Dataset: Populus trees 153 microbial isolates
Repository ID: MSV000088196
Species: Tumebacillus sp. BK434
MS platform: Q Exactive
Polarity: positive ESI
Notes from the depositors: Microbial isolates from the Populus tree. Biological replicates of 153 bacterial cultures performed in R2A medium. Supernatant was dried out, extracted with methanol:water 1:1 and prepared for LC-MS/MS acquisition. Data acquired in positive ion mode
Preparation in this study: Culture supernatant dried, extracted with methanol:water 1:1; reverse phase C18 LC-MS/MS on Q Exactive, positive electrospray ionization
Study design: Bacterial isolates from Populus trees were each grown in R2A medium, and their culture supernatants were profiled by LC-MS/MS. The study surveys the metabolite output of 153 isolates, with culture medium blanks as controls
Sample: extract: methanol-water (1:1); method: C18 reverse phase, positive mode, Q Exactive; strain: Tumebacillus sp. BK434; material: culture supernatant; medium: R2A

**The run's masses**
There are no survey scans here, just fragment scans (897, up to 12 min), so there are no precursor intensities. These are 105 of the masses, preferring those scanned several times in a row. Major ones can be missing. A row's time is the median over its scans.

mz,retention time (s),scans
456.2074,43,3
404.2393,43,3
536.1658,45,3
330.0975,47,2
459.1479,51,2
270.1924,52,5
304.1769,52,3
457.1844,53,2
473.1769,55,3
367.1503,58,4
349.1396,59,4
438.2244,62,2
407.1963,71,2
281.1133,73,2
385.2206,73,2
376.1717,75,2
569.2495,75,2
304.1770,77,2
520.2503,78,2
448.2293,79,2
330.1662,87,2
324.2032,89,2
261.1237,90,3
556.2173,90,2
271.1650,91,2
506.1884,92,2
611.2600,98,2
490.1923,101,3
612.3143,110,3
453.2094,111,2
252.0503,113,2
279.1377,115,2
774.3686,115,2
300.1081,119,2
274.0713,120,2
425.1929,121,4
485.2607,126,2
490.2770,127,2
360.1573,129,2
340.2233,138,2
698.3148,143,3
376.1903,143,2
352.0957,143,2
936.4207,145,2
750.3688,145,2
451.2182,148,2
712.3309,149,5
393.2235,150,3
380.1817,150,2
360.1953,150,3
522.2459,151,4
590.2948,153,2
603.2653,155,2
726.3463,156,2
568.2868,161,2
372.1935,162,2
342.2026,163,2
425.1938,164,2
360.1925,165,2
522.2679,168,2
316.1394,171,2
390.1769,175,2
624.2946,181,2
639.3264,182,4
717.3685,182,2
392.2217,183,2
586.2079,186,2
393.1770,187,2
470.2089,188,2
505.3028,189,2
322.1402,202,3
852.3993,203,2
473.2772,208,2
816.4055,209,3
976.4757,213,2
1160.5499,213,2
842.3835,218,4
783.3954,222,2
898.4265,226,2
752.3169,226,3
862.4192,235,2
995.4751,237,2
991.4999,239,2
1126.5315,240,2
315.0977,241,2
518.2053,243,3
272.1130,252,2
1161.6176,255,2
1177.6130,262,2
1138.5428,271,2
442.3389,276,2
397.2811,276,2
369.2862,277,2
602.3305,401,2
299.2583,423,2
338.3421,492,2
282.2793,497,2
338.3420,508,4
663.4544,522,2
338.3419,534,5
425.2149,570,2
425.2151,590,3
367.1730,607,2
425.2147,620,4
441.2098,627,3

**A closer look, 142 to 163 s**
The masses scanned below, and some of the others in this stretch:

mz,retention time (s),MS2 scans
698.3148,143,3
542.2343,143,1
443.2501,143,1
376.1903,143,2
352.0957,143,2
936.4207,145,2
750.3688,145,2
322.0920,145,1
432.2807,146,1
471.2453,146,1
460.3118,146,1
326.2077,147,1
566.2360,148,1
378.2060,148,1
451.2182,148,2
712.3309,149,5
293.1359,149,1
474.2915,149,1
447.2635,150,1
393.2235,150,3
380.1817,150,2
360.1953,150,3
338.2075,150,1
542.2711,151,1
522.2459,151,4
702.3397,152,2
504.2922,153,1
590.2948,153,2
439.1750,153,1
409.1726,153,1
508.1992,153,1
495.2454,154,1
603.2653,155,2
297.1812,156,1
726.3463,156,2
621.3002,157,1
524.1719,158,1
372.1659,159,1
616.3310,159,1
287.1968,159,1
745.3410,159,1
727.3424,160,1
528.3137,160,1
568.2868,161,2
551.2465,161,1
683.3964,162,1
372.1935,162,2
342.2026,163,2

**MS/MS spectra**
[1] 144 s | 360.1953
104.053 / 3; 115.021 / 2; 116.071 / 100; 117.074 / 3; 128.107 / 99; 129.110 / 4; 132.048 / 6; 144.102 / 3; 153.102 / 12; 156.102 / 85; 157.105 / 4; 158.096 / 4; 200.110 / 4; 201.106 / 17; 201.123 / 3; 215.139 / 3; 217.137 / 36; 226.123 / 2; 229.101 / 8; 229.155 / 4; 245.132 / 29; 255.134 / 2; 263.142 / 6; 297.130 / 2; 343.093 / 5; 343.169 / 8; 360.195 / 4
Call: C16H30N3O4S+; most likely C16H29N3O4S as [M+H]+. No structure assigned. Estimated probability 0.99. Class: Carboxylic acids and derivatives.
Peaks: 360.195 precursor; 343.169 C16H27N2O4S+ (loss of NH3); 263.142 C11H23N2O3S+ (loss of C5H7NO); 245.132 C11H21N2O2S+ (loss of C5H9NO2); 229.101 C10H17N2O2S+ (loss of C6H13NO2); 217.137 C10H21N2OS+ (loss of C6H9NO3); 201.106 C9H17N2OS+ (loss of C7H13NO3); 156.102 C8H14NO2+; 153.102 C8H13N2O+; 132.048 C5H10NOS+; 128.107 C7H14NO+; 116.071 C5H10NO2+

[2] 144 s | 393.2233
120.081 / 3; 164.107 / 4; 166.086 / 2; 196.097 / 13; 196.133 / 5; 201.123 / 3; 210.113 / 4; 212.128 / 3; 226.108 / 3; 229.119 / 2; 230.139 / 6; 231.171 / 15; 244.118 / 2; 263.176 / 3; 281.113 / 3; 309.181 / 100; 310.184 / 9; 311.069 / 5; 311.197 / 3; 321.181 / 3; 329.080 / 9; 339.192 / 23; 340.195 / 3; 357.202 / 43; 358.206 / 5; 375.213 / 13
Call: Tentative composition C17H33N2O8+. Estimated probability 0.67.
Peaks: 375.213 C17H31N2O7+ (loss of H2O); 357.202 C17H29N2O6+ (loss of 2 H2O); 339.192 C17H27N2O5+ (loss of 3 H2O); 309.181 C16H25N2O4+; 231.171 C11H23N2O3+ (loss of C6H10O5); 230.139 C11H20NO4+ (loss of C6H13NO4); 196.133 C11H18NO2+ (loss of C6H15NO6); 196.097 C10H14NO3+

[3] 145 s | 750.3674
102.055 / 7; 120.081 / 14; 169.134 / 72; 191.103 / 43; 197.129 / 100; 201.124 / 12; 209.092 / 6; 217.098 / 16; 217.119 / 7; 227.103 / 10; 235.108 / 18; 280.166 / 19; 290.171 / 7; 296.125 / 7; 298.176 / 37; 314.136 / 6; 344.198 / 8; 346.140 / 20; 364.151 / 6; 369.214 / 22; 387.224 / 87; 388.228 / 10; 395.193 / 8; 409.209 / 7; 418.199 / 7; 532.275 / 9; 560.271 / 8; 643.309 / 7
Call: By mass alone: 169.134 C9H17N2O+, 120.081 C8H10N+, 102.055 C4H8NO2+.

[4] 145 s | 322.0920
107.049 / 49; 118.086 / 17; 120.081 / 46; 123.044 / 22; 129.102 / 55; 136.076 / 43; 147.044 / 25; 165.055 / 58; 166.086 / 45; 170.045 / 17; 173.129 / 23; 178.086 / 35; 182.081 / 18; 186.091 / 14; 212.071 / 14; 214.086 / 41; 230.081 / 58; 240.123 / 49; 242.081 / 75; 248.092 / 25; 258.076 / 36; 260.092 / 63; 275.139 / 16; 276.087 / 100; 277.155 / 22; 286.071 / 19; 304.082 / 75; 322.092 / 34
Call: C15H16NO7+; most likely C15H15NO7 as [M+H]+. No structure assigned. Estimated probability 0.83. Class: Carboxylic acids and derivatives.
Ranked candidates for C15H15NO7 [M+H]+: O=C(O)C=CC=C(O)C(=O)NC(Cc1ccc(O)cc1)C(=O)O (in silico) 0.07; O=C(O)C=C(O)C=CC(=O)NC(Cc1ccc(O)cc1)C(=O)O (in silico) 0.06; something else 0.87
Peaks: 322.092 precursor; 304.082 C15H14NO6+ (loss of H2O); 286.071 C15H12NO5+ (loss of 2 H2O); 276.087 C14H14NO5+ (loss of CH2O2); 260.092 C14H14NO4+ (loss of CH2O3); 258.076 C14H12NO4+ (loss of CH2O2 + H2O); 248.092 C13H14NO4+ (loss of C2H2O3); 242.081 C14H12NO3+ (loss of CH4O4); 230.081 C13H12NO3+ (loss of C2H4O4); 214.086 C13H12NO2+ (loss of C2H4O5); 212.071 C13H10NO2+ (loss of C2H6O5); 186.091 C12H12NO+ (loss of C3H4O6); 182.081 C9H12NO3+ (loss of C6H4O4); 178.086 C10H12NO2+ (loss of C5H4O5); 170.045 C7H8NO4+ (loss of C8H8O3); 166.086 C9H12NO2+ (loss of C6H4O5); 165.055 C9H9O3+ (loss of C6H7NO4); 147.044 C9H7O2+ (loss of C6H9NO5); 136.076 C8H10NO+ (loss of C7H6O6); 123.044 C7H7O2+ (loss of C8H9NO5); 120.081 C8H10N+; 107.049 C7H7O+

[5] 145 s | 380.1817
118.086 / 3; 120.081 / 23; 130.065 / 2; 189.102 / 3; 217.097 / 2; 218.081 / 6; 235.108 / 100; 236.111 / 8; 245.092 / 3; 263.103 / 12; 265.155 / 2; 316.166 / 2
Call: C18H26N3O6+; most likely C18H25N3O6 as [M+H]+. No structure assigned. Estimated probability 1.00.
Ranked candidates for C18H25N3O6 [M+H]+: Asp-Phe-Val, CC(C)C(NC(=O)C(Cc1ccccc1)NC(=O)C(N)CC(=O)O)C(=O)O 0.46; something else 0.54
Peaks: 263.103 C13H15N2O4+ (loss of C5H11NO2); 235.108 C12H15N2O3+ (loss of C6H11NO3); 218.081 C12H12NO3+ (loss of C6H14N2O3); 120.081 C8H10N+

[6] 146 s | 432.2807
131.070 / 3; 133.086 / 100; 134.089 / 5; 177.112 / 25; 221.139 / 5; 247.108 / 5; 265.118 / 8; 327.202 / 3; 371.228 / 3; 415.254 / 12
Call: C18H38O10, seen as [M+NH4]+; assigned to Nonaethylene glycol, OCCOCCOCCOCCOCCOCCOCCOCCOCCO. Estimated probability 0.91. Class: Organooxygen compounds.
Ranked candidates for C18H38O10 [M+NH4]+: Nonaethylene glycol, OCCOCCOCCOCCOCCOCCOCCOCCOCCO 0.91; something else 0.09
Peaks: 415.254 C18H39O10+ (loss of NH3); 221.139 C10H21O5+ (piece *CCOCCOCCOCCOCCO); 177.112 C8H17O4+ (piece *CCOCCOCCOCCO); 133.086 C6H13O3+ (piece *CCOCCOCCO)

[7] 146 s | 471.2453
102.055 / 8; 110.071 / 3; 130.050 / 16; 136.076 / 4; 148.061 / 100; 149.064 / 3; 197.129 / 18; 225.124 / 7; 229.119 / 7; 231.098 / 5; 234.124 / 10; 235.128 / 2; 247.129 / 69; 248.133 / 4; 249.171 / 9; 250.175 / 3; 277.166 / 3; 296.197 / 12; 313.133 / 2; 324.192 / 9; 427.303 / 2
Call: C21H35N4O8+; most likely C21H34N4O8 as [M+H]+. No structure assigned. Estimated probability 0.95. Class: Polypeptides.
Peaks: 324.192 C16H26N3O4+ (loss of C5H9NO4); 296.197 C15H26N3O3+ (loss of C6H9NO5); 249.171 C13H21N4O+; 247.129 C10H19N2O5+; 234.124 C12H16N3O2+; 231.098 C9H15N2O5+; 229.119 C10H17N2O4+; 225.124 C11H17N2O3+; 197.129 C10H17N2O2+; 148.061 C5H10NO4+; 136.076 C8H10NO+; 130.050 C5H8NO3+; 102.055 C4H8NO2+

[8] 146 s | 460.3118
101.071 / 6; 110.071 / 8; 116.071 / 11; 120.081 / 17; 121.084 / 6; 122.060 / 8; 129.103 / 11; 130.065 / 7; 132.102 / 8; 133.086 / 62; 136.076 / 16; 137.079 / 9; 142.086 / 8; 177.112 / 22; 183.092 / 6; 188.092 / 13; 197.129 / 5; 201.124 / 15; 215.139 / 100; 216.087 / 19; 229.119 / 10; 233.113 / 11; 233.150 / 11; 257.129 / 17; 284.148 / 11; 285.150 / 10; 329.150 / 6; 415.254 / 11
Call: C21H42N5O6+; most likely C21H41N5O6 as [M+H]+. No structure assigned. This scan alone may not settle the call. Estimated probability 0.76.
Peaks: 284.148 C12H20N4O4+•; 233.150 C10H21N2O4+; 233.113 C9H17N2O5+; 229.119 C10H17N2O4+; 216.087 C9H14NO5+; 215.139 C10H19N2O3+; 201.124 C9H17N2O3+; 197.129 C10H17N2O2+; 188.092 C8H14NO4+; 183.092 C12H11N2+; 142.086 C7H12NO2+; 136.076 C8H10NO+; 132.102 C6H14NO2+; 130.065 C9H8N+; 129.103 C6H13N2O+; 122.060 C7H8NO+; 120.081 C8H10N+; 116.071 C5H10NO2+; 110.071 C5H8N3+; 101.071 C4H9N2O+

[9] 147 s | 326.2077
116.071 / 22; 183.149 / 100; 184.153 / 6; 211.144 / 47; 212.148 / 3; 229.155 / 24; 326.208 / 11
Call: C16H28N3O4+; most likely C16H27N3O4 as [M+H]+. No structure assigned. Estimated probability 0.99.
Ranked candidates for C16H27N3O4 [M+H]+: Pro-Ile-Pro, CCC(C)C(NC(=O)C1CCCN1)C(=O)N1CCCC1C(=O)O 0.47; Pro-Leu-Pro, CC(C)CC(NC(=O)C1CCCN1)C(=O)N1CCCC1C(=O)O 0.14; something else 0.39
Peaks: 326.208 precursor; 229.155 C11H21N2O3+ (loss of C5H7NO); 211.144 C11H19N2O2+ (loss of C5H9NO2); 183.149 C10H19N2O+ (loss of C6H9NO3); 116.071 C5H10NO2+

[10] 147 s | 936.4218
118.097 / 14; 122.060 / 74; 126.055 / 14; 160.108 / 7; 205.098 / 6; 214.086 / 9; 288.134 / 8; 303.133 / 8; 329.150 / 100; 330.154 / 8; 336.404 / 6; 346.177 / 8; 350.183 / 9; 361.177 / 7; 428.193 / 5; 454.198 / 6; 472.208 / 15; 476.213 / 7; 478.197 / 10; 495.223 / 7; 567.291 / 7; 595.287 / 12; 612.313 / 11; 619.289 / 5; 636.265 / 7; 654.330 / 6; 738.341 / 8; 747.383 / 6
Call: By mass alone: 160.108 C6H14N3O2+, 126.055 C6H8NO2+, 122.060 C7H8NO+, 118.097 C4H12N3O+.

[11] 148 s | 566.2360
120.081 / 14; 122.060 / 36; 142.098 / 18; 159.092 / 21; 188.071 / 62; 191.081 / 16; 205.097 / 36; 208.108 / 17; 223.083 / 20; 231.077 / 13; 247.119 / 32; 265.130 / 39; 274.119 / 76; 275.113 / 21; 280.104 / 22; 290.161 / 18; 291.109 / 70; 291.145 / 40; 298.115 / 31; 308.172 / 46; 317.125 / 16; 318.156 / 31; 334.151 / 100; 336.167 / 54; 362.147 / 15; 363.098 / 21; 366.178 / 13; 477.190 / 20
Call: Tentative composition C27H32N7O7+. Estimated probability 0.65.
Ranked candidates for C27H31N7O7 [M+H]+: NC(N)=NCc1ccc(C(=O)NCCC(=O)NC(CC(=O)O)C(=O)NC(Cc2c[nH]c3ccccc23)C(=O)O)cc1 0.13; something else 0.87
Peaks: 477.190 C24H25N6O5+ (loss of C3H7NO2); 366.178 C16H24N5O5+; 363.098 C20H15N2O5+; 362.147 C16H20N5O5+; 336.167 C15H22N5O4+; 334.151 C15H20N5O4+; 317.125 C15H17N4O4+; 298.115 C11H16N5O5+; 291.109 C13H15N4O4+; 280.104 C11H14N5O4+; 274.119 C14H16N3O3+; 265.130 C12H17N4O3+; 247.119 C12H15N4O2+; 231.077 C12H11N2O3+; 223.083 C9H11N4O3+; 208.108 C10H14N3O2+; 205.097 C11H13N2O2+; 191.081 C10H11N2O2+; 188.071 C11H10NO2+; 159.092 C10H11N2+; 142.098 C6H12N3O+; 122.060 C7H8NO+; 120.081 C8H10N+

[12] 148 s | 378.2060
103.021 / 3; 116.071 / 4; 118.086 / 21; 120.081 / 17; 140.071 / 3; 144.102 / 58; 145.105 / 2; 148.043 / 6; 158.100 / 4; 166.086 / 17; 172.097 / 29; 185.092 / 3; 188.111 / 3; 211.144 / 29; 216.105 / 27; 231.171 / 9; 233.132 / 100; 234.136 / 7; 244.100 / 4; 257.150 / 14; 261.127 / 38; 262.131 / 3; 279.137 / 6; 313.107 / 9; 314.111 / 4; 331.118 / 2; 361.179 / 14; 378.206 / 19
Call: C16H32N3O5S+; most likely C16H31N3O5S as [M+H]+. No structure assigned. Estimated probability 0.97. Class: Carboxylic acids and derivatives.
Peaks: 378.206 precursor; 361.179 C16H29N2O5S+ (loss of NH3); 279.137 C11H23N2O4S+ (loss of C5H9NO); 261.127 C11H21N2O3S+ (loss of C5H11NO2); 257.150 C12H21N2O4+ (loss of C4H11NOS); 244.100 C11H18NO3S+ (loss of C5H14N2O2); 233.132 C10H21N2O2S+ (loss of C6H11NO3); 231.171 C11H23N2O3+ (loss of C5H9NO2S); 216.105 C10H18NO2S+ (loss of C6H14N2O3); 211.144 C11H19N2O2+ (loss of C5H13NO3S); 172.097 C8H14NO3+; 166.086 C9H12NO2+; 158.100 C8H16NS+; 148.043 C5H10NO2S+; 144.102 C7H14NO2+; 120.081 C8H10N+; 118.086 C5H12NO2+

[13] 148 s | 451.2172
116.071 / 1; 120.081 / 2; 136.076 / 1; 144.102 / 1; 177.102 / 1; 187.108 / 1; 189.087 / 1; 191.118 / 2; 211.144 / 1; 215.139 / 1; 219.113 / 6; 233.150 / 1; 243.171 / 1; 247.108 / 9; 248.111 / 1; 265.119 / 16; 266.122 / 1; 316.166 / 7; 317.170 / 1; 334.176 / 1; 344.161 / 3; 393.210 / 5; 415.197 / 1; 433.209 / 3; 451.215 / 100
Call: By mass alone: 144.102 C7H14NO2+, 120.081 C8H10N+.

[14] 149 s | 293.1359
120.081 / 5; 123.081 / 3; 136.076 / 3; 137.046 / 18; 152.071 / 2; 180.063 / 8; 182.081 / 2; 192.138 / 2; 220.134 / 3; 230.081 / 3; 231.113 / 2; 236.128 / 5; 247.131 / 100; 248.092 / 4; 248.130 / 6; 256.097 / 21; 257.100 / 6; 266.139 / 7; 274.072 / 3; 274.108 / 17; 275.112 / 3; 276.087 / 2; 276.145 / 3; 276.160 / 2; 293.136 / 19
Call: Tentative formulas, best first: C12H17N6O3+ 0.17; C12H25N2O2S2+ 0.09. Neutral losses: CH2O2 to 247.131. By mass alone: 137.046 C5H5N4O+.

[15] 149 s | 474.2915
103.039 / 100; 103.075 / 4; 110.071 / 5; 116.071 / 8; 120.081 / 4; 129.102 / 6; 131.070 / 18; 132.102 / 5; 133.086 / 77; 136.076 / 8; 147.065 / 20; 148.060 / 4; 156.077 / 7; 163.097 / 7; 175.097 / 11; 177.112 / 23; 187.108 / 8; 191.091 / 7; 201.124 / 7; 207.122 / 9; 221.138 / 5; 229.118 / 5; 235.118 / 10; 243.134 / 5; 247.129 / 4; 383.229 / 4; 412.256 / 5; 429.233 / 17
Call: C20H44NO11+; most likely C20H40O11 as [M+NH4]+. No structure assigned. Estimated probability 0.97.
Peaks: 429.233 C18H37O11+ (loss of C2H7N); 235.118 C10H19O6+; 221.138 C10H21O5+; 207.122 C9H19O5+; 191.091 C8H15O5+; 177.112 C8H17O4+; 175.097 C8H15O4+; 163.097 C7H15O4+; 147.065 C6H11O4+; 133.086 C6H13O3+; 131.070 C6H11O3+; 103.039 C4H7O3+

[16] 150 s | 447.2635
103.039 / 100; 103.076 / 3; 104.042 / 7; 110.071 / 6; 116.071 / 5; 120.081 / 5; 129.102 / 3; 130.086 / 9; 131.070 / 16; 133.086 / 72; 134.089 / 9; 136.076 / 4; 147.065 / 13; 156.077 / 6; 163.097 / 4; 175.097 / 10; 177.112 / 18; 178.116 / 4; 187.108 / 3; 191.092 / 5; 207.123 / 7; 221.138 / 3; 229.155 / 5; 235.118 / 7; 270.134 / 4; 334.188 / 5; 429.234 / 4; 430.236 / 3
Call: Tentative formulas, best first: C20H39N4O5S+ 0.66. Top candidate: [M+H]+ of C20H38N4O5S. If C20H39N4O5S+: fragments: 229.155 C11H21N2O3+, 207.123 C9H19O5+, 191.092 C8H15O5+, 175.097 C8H15O4+, 163.097 C7H15O4+, 156.077 C6H10N3O2+, 147.065 C6H11O4+, 131.070 C6H11O3+, 130.086 C6H12NO2+, 120.081 C8H10N+, 116.071 C5H10NO2+, 110.071 C5H8N3+, 103.039 C4H7O3+.

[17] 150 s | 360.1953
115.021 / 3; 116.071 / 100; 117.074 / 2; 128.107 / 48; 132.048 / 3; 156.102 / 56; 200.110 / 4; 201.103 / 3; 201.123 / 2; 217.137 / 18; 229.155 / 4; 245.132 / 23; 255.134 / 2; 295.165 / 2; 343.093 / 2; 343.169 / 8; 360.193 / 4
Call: C16H30N3O4S+; most likely C16H29N3O4S as [M+H]+. No structure assigned. Estimated probability 0.99.
Peaks: 360.193 precursor; 343.169 C16H27N2O4S+ (loss of NH3); 245.132 C11H21N2O2S+ (loss of C5H9NO2); 217.137 C10H21N2OS+ (loss of C6H9NO3); 156.102 C8H14NO2+; 128.107 C7H14NO+; 116.071 C5H10NO2+

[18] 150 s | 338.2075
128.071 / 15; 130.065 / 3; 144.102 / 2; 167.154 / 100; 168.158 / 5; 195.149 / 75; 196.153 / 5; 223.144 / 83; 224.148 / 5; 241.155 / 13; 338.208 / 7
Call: C17H28N3O4+; most likely C17H27N3O4 as [M+H]+. No structure assigned. Estimated probability 0.89. Class: Carboxylic acids and derivatives.
Peaks: 338.208 precursor; 241.155 C12H21N2O3+ (loss of C5H7NO); 223.144 C12H19N2O2+ (loss of C5H9NO2); 195.149 C11H19N2O+ (loss of C6H9NO3); 167.154 C10H19N2+ (loss of C7H9NO4); 128.071 C6H10NO2+

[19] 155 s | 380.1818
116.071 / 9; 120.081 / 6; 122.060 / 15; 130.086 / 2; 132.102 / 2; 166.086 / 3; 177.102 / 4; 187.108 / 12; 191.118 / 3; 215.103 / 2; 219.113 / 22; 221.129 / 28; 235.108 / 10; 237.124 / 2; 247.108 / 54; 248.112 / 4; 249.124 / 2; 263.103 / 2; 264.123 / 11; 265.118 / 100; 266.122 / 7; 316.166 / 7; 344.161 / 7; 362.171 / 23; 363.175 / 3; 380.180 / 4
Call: C18H26N3O6+; most likely C18H25N3O6 as [M+H]+. No structure assigned. Estimated probability 0.99. Class: Carboxylic acids and derivatives.
Peaks: 380.180 precursor; 362.171 C18H24N3O5+ (loss of H2O); 344.161 C18H22N3O4+ (loss of 2 H2O); 316.166 C17H22N3O3+ (loss of CH2O2 + H2O); 265.118 C13H17N2O4+ (loss of C5H9NO2); 264.123 C14H18NO4+ (loss of C4H8N2O2); 247.108 C13H15N2O3+ (loss of C5H11NO3); 235.108 C12H15N2O3+ (loss of C6H11NO3); 221.129 C12H17N2O2+ (loss of C6H9NO4); 219.113 C12H15N2O2+ (loss of C6H11NO4); 187.108 C8H15N2O3+ (loss of C10H11NO3); 122.060 C7H8NO+; 120.081 C8H10N+; 116.071 C5H10NO2+

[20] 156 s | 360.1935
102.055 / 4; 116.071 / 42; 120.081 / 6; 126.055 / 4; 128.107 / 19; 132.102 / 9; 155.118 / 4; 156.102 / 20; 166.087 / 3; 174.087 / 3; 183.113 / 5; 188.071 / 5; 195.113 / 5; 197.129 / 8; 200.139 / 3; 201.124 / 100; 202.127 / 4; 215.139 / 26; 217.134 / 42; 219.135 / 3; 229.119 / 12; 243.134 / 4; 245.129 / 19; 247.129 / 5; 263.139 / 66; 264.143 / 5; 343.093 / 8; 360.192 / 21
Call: C19H26N3O4+; most likely C19H25N3O4 as [M+H]+. No structure assigned. Estimated probability 0.72.
Peaks: 360.192 precursor; 263.139 C14H19N2O3+ (loss of C5H7NO); 245.129 C14H17N2O2+ (loss of C5H9NO2); 229.119 C10H17N2O4+ (loss of C9H9N); 217.134 C13H17N2O+ (loss of C6H9NO3); 215.139 C10H19N2O3+ (loss of C9H7NO); 201.124 C9H17N2O3+ (loss of C10H9NO); 197.129 C10H17N2O2+ (loss of C9H9NO2); 195.113 C10H15N2O2+ (loss of C9H11NO2); 188.071 C11H10NO2+ (loss of C8H16N2O2); 183.113 C9H15N2O2+ (loss of C10H11NO2); 156.102 C8H14NO2+; 132.102 C6H14NO2+; 128.107 C7H14NO+; 126.055 C6H8NO2+; 120.081 C8H10N+; 116.071 C5H10NO2+

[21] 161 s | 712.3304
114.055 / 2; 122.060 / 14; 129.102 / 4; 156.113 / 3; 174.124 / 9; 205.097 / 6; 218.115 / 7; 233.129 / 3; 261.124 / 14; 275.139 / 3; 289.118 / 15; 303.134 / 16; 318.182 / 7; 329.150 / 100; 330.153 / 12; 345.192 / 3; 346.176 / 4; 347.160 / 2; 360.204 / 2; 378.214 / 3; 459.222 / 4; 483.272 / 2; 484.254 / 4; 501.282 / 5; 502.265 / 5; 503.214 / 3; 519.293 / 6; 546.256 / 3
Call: By mass alone: 174.124 C7H16N3O2+, 122.060 C7H8NO+.

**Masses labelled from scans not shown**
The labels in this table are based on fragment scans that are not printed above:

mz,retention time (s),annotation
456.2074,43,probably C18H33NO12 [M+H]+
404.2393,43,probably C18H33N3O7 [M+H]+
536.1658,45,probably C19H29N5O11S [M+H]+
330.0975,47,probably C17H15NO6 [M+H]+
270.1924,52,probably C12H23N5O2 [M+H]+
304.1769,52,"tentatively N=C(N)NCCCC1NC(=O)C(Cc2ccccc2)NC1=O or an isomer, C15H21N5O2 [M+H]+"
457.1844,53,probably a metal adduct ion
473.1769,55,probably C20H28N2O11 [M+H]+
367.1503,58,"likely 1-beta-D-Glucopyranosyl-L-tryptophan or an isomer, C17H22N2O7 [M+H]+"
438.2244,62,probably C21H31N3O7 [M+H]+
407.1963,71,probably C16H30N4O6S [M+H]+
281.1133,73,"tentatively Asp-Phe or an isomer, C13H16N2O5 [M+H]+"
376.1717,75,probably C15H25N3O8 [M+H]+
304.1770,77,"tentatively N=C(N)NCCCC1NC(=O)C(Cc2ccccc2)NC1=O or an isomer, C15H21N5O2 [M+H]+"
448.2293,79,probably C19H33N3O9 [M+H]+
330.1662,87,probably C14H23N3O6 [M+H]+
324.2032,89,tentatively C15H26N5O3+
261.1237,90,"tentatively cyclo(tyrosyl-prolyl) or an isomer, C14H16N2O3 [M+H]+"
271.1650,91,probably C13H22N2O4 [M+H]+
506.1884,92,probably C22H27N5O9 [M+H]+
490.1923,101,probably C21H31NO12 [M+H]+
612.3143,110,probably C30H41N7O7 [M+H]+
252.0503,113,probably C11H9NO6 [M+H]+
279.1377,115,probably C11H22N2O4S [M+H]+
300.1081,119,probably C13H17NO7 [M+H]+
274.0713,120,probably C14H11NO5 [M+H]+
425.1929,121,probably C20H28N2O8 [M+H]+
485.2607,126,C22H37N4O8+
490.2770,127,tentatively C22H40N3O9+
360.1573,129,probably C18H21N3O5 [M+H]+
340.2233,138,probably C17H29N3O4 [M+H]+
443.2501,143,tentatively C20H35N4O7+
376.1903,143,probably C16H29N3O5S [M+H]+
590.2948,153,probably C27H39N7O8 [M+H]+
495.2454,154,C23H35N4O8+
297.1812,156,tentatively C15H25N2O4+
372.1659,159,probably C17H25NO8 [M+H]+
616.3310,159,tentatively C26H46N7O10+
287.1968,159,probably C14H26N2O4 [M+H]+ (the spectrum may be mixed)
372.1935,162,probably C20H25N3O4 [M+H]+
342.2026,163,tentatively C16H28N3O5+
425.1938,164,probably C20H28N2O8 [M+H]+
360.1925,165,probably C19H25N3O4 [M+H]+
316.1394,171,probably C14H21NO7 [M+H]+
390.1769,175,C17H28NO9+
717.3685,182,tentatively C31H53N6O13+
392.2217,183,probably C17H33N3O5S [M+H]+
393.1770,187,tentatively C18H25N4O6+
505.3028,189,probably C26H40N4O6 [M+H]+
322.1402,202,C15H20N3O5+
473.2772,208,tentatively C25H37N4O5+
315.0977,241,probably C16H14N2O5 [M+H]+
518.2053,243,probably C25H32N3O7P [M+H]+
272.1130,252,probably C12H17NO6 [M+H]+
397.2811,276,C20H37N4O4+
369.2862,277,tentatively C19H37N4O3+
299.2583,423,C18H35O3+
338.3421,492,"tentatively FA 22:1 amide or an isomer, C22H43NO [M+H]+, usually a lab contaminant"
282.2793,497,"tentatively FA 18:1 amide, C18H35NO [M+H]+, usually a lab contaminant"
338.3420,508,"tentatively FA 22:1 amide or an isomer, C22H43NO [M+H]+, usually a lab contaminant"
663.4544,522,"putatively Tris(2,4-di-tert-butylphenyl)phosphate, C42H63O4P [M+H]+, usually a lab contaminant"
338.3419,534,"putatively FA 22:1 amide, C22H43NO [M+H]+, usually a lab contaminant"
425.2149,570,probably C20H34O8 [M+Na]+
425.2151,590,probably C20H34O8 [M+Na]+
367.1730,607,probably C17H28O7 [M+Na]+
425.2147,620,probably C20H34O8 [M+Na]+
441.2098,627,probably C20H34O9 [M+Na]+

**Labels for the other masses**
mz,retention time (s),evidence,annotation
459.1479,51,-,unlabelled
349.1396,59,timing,probably [M+H-H2O]+ of the molecule that gives 367.1503 (likely 1-beta-D-Glucopyranosyl-L-tryptophan or an isomer)
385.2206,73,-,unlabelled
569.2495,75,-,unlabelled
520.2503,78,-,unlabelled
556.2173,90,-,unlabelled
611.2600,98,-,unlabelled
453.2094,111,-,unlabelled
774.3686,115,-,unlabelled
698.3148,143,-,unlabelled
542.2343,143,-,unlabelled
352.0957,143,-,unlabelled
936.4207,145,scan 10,unlabelled
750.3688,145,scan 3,unlabelled
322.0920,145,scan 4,probably C15H15NO7 [M+H]+
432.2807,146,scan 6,"Nonaethylene glycol, C18H38O10 [M+NH4]+, usually a lab contaminant"
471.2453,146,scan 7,probably C21H34N4O8 [M+H]+
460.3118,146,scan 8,probably C21H41N5O6 [M+H]+
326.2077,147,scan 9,probably C16H27N3O4 [M+H]+
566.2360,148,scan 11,tentatively C27H32N7O7+
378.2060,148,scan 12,probably C16H31N3O5S [M+H]+
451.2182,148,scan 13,unlabelled
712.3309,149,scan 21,unlabelled
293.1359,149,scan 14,unlabelled
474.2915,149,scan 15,probably C20H40O11 [M+NH4]+
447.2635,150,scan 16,unlabelled
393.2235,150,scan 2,tentatively C17H33N2O8+
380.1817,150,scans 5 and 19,probably C18H25N3O6 [M+H]+
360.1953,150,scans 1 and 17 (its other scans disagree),probably C16H29N3O4S [M+H]+
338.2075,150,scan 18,probably C17H27N3O4 [M+H]+
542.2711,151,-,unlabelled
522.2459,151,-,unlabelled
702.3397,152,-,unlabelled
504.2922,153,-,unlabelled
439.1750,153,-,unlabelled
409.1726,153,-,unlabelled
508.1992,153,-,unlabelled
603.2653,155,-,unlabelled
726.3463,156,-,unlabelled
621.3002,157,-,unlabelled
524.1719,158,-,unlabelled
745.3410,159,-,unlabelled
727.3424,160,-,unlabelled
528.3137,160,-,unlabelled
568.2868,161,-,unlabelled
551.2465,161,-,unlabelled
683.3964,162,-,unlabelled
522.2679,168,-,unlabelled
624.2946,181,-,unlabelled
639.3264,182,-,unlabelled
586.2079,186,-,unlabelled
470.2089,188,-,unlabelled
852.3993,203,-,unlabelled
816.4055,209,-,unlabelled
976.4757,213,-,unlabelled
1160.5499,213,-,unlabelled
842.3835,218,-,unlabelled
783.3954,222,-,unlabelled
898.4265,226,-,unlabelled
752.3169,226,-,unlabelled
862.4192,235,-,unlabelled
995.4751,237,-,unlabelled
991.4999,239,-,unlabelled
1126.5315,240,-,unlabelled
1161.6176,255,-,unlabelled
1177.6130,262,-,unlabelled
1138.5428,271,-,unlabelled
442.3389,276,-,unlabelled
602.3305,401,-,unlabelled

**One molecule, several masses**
- At 58 s, 2 masses probably come from one molecule, likely 1-beta-D-Glucopyranosyl-L-tryptophan or an isomer (C17H22N2O7): 367.1503 [M+H]+ and 349.1396 [M+H-H2O]+.